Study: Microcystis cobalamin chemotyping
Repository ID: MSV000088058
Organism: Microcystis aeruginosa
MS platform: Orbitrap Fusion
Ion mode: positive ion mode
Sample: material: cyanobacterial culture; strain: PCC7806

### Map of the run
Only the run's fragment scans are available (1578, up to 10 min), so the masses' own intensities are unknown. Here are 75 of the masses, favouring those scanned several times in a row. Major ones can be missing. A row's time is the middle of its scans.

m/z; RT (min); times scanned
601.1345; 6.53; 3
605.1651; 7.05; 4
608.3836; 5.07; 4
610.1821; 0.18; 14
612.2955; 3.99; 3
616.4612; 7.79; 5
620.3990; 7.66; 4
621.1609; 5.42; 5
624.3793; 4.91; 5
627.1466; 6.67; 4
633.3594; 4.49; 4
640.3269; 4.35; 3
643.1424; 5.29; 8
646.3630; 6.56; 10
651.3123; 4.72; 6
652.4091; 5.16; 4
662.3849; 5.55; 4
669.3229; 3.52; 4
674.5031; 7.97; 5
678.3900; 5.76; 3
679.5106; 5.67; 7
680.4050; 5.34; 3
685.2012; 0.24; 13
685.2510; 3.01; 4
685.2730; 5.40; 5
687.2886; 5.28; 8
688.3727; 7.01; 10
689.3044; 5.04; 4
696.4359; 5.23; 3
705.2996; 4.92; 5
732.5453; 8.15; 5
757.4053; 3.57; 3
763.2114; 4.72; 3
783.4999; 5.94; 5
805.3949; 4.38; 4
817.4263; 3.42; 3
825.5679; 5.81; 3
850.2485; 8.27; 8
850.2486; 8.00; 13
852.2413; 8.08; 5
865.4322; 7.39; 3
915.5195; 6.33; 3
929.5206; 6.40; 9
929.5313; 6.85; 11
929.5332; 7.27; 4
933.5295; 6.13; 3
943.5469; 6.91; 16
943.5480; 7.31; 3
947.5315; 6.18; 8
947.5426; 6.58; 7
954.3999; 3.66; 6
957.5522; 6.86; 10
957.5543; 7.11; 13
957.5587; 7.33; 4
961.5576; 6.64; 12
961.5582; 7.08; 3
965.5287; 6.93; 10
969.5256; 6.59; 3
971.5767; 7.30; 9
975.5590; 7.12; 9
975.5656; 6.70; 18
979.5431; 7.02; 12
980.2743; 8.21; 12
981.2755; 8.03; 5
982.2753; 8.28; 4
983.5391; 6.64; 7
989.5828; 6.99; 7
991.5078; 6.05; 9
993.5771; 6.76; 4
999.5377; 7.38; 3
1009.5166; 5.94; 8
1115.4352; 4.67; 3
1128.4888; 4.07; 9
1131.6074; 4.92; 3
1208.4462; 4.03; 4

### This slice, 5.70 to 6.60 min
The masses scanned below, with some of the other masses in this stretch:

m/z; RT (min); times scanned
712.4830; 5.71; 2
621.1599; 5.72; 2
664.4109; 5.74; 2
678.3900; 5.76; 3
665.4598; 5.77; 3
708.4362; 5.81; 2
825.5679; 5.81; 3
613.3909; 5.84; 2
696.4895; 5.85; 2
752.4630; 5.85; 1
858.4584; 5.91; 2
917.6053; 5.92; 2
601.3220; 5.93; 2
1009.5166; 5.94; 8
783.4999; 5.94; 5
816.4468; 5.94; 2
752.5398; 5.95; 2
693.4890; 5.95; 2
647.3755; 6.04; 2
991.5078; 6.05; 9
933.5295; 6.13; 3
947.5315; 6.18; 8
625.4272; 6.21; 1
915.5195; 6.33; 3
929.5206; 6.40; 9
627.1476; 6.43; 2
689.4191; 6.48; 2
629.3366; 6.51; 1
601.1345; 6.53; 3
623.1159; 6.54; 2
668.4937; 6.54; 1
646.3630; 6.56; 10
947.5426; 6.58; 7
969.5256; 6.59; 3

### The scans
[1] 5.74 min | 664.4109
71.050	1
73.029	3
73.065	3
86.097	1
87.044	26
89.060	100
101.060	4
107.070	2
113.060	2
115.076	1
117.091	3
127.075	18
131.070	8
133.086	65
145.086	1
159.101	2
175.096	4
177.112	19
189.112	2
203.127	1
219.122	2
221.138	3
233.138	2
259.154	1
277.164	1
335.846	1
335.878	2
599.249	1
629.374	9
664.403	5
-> C29H62NO15+; most likely C29H58O15 as [M+NH4]+. No structure assigned.
Candidates for C29H58O15 [M+NH4]+, with the chance of each: CCOC(=O)CCOCCOCCOCCOCCOCCOCCOCCOCCOCCOCCOCCOCCO, p=0.48 | OCCOCCOCCOCCOCCOCCOCCOCCOCCOCCOCCOCCOCCOCC1CO1, p=0.06 | CC1(C)OCC(COCOCCOCCOCCOCCOCCOCCOCCOCCOCCOCCOCCO)O1, p=0.04 | something else, p=0.42
Assigned peaks: 87.044 C4H7O2+ | 89.060 C4H9O2+ | 101.060 C5H9O2+ | 127.075 C7H11O2+ | 131.070 C6H11O3+ | 133.086 C6H13O3+ | 177.112 C8H17O4+ | 629.374 C29H57O14+ loss of H2O + NH3

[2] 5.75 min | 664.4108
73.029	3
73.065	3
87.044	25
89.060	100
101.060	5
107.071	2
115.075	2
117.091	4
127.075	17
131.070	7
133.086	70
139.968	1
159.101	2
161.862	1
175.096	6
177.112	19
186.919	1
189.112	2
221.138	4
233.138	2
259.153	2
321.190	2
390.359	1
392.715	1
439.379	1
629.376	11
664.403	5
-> C29H62NO15+; most likely C29H58O15 as [M+NH4]+. No structure assigned.
Candidates for C29H58O15 [M+NH4]+, with the chance of each: CCOC(=O)CCOCCOCCOCCOCCOCCOCCOCCOCCOCCOCCOCCOCCO, p=0.14 | CC1(C)OCC(COCOCCOCCOCCOCCOCCOCCOCCOCCOCCOCCOCCO)O1, p=0.07 | OCCOCCOCCOCCOCCOCCOCCOCCOCCOCCOCCOCCOCCOCC1CO1, p=0.04 | something else, p=0.75
Assigned peaks: 87.044 C4H7O2+ | 89.060 C4H9O2+ | 101.060 C5H9O2+ | 117.091 C6H13O2+ | 127.075 C7H11O2+ | 131.070 C6H11O3+ | 133.086 C6H13O3+ | 175.096 C8H15O4+ | 177.112 C8H17O4+ | 221.138 C10H21O5+ | 629.376 C29H57O14+ loss of H2O + NH3

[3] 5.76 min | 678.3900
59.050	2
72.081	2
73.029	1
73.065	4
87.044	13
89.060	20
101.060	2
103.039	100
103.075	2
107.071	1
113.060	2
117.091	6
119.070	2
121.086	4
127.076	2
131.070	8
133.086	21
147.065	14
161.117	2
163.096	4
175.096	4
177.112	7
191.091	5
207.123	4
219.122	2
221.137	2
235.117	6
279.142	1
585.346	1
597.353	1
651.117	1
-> C29H60NO16+; most likely C29H56O16 as [M+NH4]+. No structure assigned. Class: Carboxylic acids and derivatives.
Candidates for C29H56O16 [M+NH4]+, with the chance of each: CCOC(=O)CCOCCOCCOCCOCCOCCOCCOCCOCCOCCOCCOCCOCC(=O)O, p=0.31 | COC(=O)CCOCCOCCOCCOCCOCCOCCOCCOCCOCCOCCOCCOCC(=O)OC, p=0.06 | COC(=O)COCCOCCOCCOCCOCCOCCOCCOCCOCCOCCOCCOCCOC(C)=O, p=0.05 | COC(=O)CCOCCOCCOCCOCCOCCOCCOCCOCCOCCOCCOCCOCCC(=O)O, p=0.04 | something else, p=0.54
Assigned peaks: 87.044 C4H7O2+ | 89.060 C4H9O2+ | 103.039 C4H7O3+ | 117.091 C6H13O2+ | 121.086 C5H13O3+ | 131.070 C6H11O3+ | 133.086 C6H13O3+ | 147.065 C6H11O4+ | 163.096 C7H15O4+ | 175.096 C8H15O4+ | 177.112 C8H17O4+ | 191.091 C8H15O5+ | 235.117 C10H19O6+

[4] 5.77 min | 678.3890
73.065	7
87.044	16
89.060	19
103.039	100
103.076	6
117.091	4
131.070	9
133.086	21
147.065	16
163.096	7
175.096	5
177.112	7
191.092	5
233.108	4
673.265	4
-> C29H60NO16+; most likely C29H56O16 as [M+NH4]+. No structure assigned. Class: Carboxylic acids and derivatives.
Candidates for C29H56O16 [M+NH4]+, with the chance of each: CCOC(=O)CCOCCOCCOCCOCCOCCOCCOCCOCCOCCOCCOCCOCC(=O)O, p=0.31 | COC(=O)CCOCCOCCOCCOCCOCCOCCOCCOCCOCCOCCOCCOCC(=O)OC, p=0.06 | COC(=O)COCCOCCOCCOCCOCCOCCOCCOCCOCCOCCOCCOCCOC(C)=O, p=0.05 | COC(=O)CCOCCOCCOCCOCCOCCOCCOCCOCCOCCOCCOCCOCCC(=O)O, p=0.04 | something else, p=0.54
Assigned peaks: 73.065 C4H9O+ | 87.044 C4H7O2+ | 89.060 C4H9O2+ | 103.039 C4H7O3+ | 103.076 C5H11O2+ | 117.091 C6H13O2+ | 131.070 C6H11O3+ | 133.086 C6H13O3+ | 147.065 C6H11O4+ | 163.096 C7H15O4+ | 175.096 C8H15O4+ | 177.112 C8H17O4+ | 191.092 C8H15O5+

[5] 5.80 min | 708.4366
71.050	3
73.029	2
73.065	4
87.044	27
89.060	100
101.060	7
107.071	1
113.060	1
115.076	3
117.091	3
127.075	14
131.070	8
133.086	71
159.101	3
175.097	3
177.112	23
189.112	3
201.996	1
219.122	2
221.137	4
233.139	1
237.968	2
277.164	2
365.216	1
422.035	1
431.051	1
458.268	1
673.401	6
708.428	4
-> C31H66NO16+; most likely C31H62O16 as [M+NH4]+. No structure assigned.
Candidates for C31H62O16 [M+NH4]+, with the chance of each: CCOC(=O)CCOCCOCCOCCOCCOCCOCCOCCOCCOCCOCCOCCOCCOCCO (in silico), p=0.14 | OCCOCCOCCOCCOCCOCCOCCOCCOCCOCCOCCOCCOCCOCCOCC1CO1, p=0.04 | CCC(=O)OCCOCCOCCOCCOCCOCCOCCOCCOCCOCCOCCOCCOCCOCCO (in silico), p=0.03 | something else, p=0.79
Assigned peaks: 73.065 C4H9O+ | 87.044 C4H7O2+ | 89.060 C4H9O2+ | 101.060 C5H9O2+ | 127.075 C7H11O2+ | 131.070 C6H11O3+ | 133.086 C6H13O3+ | 177.112 C8H17O4+ | 673.401 C31H61O15+ loss of H2O + NH3

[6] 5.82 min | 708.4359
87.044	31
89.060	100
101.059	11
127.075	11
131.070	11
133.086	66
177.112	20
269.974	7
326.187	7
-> C31H66NO16+; most likely C31H62O16 as [M+NH4]+. No structure assigned.
Candidates for C31H62O16 [M+NH4]+, with the chance of each: CCOC(=O)CCOCCOCCOCCOCCOCCOCCOCCOCCOCCOCCOCCOCCOCCO (in silico), p=0.14 | OCCOCCOCCOCCOCCOCCOCCOCCOCCOCCOCCOCCOCCOCCOCC1CO1, p=0.04 | CCC(=O)OCCOCCOCCOCCOCCOCCOCCOCCOCCOCCOCCOCCOCCOCCO (in silico), p=0.03 | something else, p=0.79
Assigned peaks: 87.044 C4H7O2+ | 89.060 C4H9O2+ | 101.059 C5H9O2+ | 127.075 C7H11O2+ | 131.070 C6H11O3+ | 133.086 C6H13O3+ | 177.112 C8H17O4+

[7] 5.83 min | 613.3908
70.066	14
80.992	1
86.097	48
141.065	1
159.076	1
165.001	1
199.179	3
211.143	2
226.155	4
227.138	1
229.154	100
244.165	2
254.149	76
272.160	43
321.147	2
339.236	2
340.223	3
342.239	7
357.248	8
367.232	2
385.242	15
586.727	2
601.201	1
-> C29H53N6O8+; most likely C29H52N6O8 as [M+H]+. No structure assigned. Class: Polypeptides.
Assigned peaks: 70.066 C4H8N+ | 86.097 C5H12N+ | 229.154 C11H21N2O3+ | 272.160 C12H22N3O4+ | 342.239 C17H32N3O4+

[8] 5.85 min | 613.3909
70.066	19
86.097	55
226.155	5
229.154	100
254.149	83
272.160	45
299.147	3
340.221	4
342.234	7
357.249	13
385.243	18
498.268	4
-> C29H53N6O8+; most likely C29H52N6O8 as [M+H]+. No structure assigned. Class: Polypeptides.
Assigned peaks: 70.066 C4H8N+ | 86.097 C5H12N+ | 226.155 C11H20N3O2+ | 229.154 C11H21N2O3+ | 254.149 C12H20N3O3+ | 272.160 C12H22N3O4+ | 342.234 C12H32N5O6+ | 357.249 C17H33N4O4+

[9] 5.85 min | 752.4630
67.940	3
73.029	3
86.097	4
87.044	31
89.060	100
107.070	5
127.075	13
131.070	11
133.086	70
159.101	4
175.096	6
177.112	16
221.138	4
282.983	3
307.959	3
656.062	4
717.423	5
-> Ion formula probably C33H70NO17+.
Assigned peaks: 87.044 C4H7O2+ | 89.060 C4H9O2+ | 107.070 C4H11O3+ | 127.075 C7H11O2+ | 131.070 C6H11O3+ | 133.086 C6H13O3+ | 175.096 C8H15O4+ | 177.112 C8H17O4+ | 221.138 C10H21O5+

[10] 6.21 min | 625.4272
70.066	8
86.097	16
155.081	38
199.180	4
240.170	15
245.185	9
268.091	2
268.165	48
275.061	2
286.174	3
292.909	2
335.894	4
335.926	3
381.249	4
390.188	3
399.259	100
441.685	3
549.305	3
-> C31H57N6O7+; most likely C31H56N6O7 as [M+H]+. No structure assigned.
Candidates for C31H56N6O7 [M+H]+, with the chance of each: CCC(CC)NC(=O)NC(C(=O)NC(CC(=O)N1CCCC1)C(=O)NC(CC(=O)O)C(=O)NC(CC)C(C)(C)C)C(C)(C)C, p=0.48 | something else, p=0.52
Assigned peaks: 70.066 C4H8N+ | 86.097 C5H12N+ | 155.081 C7H11N2O2+ | 199.180 C11H23N2O+ | 240.170 C12H22N3O2+ | 268.165 C13H22N3O3+ | 381.249 C19H33N4O4+ | 399.259 C19H35N4O5+

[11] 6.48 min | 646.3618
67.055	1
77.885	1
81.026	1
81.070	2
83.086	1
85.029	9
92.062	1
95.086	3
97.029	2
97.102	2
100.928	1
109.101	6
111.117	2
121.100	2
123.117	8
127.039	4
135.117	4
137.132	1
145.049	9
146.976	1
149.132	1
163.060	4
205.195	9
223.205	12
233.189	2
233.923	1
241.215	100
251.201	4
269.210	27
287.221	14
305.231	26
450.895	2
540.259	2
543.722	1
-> C28H56NO15+; most likely C28H52O15 as [M+NH4]+. No structure assigned.
Candidates for C28H52O15 [M+NH4]+, with the chance of each: O=C(O)C(O)CCCCCCCCCCCCC(O)COC1OC(CO)C(OC2OC(CO)C(O)C(O)C2O)C(O)C1O, p=0.19 | O=C(OC1OC(CO)C(O)C(O)C1O)C(O)CCCCCCCCCCCCC(O)COC1OC(CO)C(O)C(O)C1O (in silico), p=0.04 | something else, p=0.77
Assigned peaks: 85.029 C4H5O2+ | 109.101 C8H13+ | 123.117 C9H15+ | 145.049 C6H9O4+ | 205.195 C15H25+ | 223.205 C15H27O+ | 241.215 C15H29O2+ | 251.201 C16H27O2+ | 269.210 C16H29O3+ | 287.221 C16H31O4+ | 305.231 C16H33O5+

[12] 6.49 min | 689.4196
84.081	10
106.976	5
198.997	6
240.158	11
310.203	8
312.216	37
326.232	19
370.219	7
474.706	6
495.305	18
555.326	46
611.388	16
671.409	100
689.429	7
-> Ion formula probably C35H62KN4O7+. This ion alone may not settle the call.

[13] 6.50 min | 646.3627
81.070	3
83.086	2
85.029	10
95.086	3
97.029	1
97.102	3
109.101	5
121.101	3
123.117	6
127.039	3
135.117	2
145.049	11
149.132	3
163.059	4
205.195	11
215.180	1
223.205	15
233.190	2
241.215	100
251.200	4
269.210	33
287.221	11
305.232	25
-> C28H56NO15+; most likely C28H52O15 as [M+NH4]+. No structure assigned.
Candidates for C28H52O15 [M+NH4]+, with the chance of each: O=C(O)C(O)CCCCCCCCCCCCC(O)COC1OC(CO)C(OC2OC(CO)C(O)C(O)C2O)C(O)C1O, p=0.19 | O=C(OC1OC(CO)C(O)C(O)C1O)C(O)CCCCCCCCCCCCC(O)COC1OC(CO)C(O)C(O)C1O (in silico), p=0.04 | something else, p=0.77
Assigned peaks: 85.029 C4H5O2+ | 109.101 C8H13+ | 123.117 C9H15+ | 145.049 C6H9O4+ | 163.059 C6H11O5+ | 205.195 C15H25+ | 223.205 C15H27O+ | 241.215 C15H29O2+ | 287.221 C16H31O4+ | 305.232 C16H33O5+

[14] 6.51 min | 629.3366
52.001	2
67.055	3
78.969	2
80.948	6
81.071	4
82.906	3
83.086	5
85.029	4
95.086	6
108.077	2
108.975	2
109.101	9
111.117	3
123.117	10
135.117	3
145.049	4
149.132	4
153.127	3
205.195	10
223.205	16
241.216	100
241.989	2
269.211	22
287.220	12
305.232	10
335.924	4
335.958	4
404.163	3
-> Appears at about the same time as scan 11, and the two masses fit one molecule, C28H52O15, as [M+NH4]+ there and [M+H]+ here. So this ion is probably C28H53O15+.
Assigned peaks: 81.071 C6H9+ | 83.086 C6H11+ | 85.029 C4H5O2+ | 95.086 C7H11+ | 109.101 C8H13+ | 123.117 C9H15+ | 205.195 C15H25+ | 241.216 C15H29O2+ | 269.211 C16H29O3+ | 305.232 C16H33O5+

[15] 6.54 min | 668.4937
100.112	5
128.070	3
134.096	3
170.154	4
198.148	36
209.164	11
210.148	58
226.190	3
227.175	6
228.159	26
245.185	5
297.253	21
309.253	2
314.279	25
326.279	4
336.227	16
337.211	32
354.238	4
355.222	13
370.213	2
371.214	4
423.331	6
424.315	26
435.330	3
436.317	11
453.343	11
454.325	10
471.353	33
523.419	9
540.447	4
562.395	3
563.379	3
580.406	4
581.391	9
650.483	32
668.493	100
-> C35H66N5O7+; most likely C35H65N5O7 as [M+H]+. No structure assigned. Class: Fatty Acyls.
Assigned peaks: 100.112 C6H14N+ | 128.070 C6H10NO2+ | 134.096 C9H12N+ | 170.154 C10H20NO+ | 198.148 C11H20NO2+ | 209.164 C12H21N2O+ | 210.148 C12H20NO2+ | 227.175 C12H23N2O2+ | 228.159 C12H22NO3+ | 297.253 C17H33N2O2+ | 314.279 C17H36N3O2+ | 336.227 C18H30N3O3+ | 337.211 C18H29N2O4+ | 355.222 C16H29N5O4+• | 423.331 C22H47O7+ | 436.317 C24H42N3O4+ | 453.343 C24H45N4O4+ | 454.325 C19H44N5O7+ | 471.353 C24H47N4O5+ | 540.447 C29H58N5O4+ | 580.406 C30H54N5O6+ loss of C5H12O | 581.391 C30H53N4O7+ loss of C5H13N | 668.493 C35H66N5O7+ (precursor)

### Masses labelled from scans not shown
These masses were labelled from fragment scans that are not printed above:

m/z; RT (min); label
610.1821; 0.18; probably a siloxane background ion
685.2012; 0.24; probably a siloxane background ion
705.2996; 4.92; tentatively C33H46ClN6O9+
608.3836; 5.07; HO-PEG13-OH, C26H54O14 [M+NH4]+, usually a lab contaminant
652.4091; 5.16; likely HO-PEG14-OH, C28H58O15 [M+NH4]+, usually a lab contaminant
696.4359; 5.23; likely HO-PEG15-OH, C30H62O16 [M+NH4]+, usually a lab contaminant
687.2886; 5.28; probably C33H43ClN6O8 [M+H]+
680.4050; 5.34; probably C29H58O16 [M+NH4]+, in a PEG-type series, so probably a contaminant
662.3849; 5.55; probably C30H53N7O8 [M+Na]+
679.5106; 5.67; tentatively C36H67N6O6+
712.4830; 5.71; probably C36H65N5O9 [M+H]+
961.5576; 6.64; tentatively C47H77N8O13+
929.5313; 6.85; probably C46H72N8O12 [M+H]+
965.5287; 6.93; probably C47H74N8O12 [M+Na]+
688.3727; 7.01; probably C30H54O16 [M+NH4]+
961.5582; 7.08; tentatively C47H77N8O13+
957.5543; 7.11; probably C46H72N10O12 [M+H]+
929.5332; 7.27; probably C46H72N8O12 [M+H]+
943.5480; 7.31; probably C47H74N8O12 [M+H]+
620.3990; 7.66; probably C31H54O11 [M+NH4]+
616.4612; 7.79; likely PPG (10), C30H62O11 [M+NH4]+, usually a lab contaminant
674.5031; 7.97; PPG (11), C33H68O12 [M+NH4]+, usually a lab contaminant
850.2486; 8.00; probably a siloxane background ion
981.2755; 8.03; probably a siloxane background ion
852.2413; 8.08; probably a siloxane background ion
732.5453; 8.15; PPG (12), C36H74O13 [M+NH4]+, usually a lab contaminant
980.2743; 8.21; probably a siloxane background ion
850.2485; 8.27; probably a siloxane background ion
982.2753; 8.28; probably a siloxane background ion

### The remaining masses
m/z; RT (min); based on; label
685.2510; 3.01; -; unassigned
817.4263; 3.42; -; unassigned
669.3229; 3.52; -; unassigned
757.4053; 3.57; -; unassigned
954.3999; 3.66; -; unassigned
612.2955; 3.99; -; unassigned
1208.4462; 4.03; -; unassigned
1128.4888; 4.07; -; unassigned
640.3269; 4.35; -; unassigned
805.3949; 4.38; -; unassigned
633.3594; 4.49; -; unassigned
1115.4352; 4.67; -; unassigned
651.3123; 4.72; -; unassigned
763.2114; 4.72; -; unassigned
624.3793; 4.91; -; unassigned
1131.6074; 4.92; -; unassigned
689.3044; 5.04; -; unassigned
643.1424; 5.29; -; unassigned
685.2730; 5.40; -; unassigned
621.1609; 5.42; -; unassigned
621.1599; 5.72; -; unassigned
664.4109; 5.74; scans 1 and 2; probably C29H58O15 [M+NH4]+
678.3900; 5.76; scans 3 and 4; probably C29H56O16 [M+NH4]+
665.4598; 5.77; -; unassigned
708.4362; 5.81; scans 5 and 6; probably C31H62O16 [M+NH4]+
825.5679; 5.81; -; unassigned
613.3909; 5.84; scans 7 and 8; probably C29H52N6O8 [M+H]+
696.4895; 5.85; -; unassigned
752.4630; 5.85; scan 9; tentatively C33H70NO17+
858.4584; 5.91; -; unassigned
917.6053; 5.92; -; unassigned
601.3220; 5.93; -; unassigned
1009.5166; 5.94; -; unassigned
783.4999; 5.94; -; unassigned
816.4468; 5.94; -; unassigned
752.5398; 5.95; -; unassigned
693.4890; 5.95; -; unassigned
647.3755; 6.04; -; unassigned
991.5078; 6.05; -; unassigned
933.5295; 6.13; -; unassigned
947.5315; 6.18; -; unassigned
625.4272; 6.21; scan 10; probably C31H56N6O7 [M+H]+
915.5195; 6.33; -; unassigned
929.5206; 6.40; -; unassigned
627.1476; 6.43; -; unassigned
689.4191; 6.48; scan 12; tentatively C35H62KN4O7+
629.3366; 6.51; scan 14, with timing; probably [M+H]+ of the molecule that gives 646.3630 (C28H52O15)
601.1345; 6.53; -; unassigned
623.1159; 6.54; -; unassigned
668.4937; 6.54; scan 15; probably C35H65N5O7 [M+H]+
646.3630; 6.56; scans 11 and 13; probably C28H52O15 [M+NH4]+
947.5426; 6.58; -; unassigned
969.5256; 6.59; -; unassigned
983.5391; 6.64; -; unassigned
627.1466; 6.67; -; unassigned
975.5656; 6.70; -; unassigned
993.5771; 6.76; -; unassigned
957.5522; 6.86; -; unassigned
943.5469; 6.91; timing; probably [M+H]+ of the molecule that gives 965.5287 (C47H74N8O12)
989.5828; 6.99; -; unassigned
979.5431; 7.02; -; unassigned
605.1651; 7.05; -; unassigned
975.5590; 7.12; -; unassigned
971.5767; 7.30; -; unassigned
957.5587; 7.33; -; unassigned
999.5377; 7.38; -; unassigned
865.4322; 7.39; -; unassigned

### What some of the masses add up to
- At 6.56 min, 2 masses probably come from one molecule, C28H52O15: 646.3630 [M+NH4]+ and 629.3366 [M+H]+.
- At 6.93 min, 2 masses probably come from one molecule, C47H74N8O12: 965.5287 [M+Na]+ and 943.5469 [M+H]+.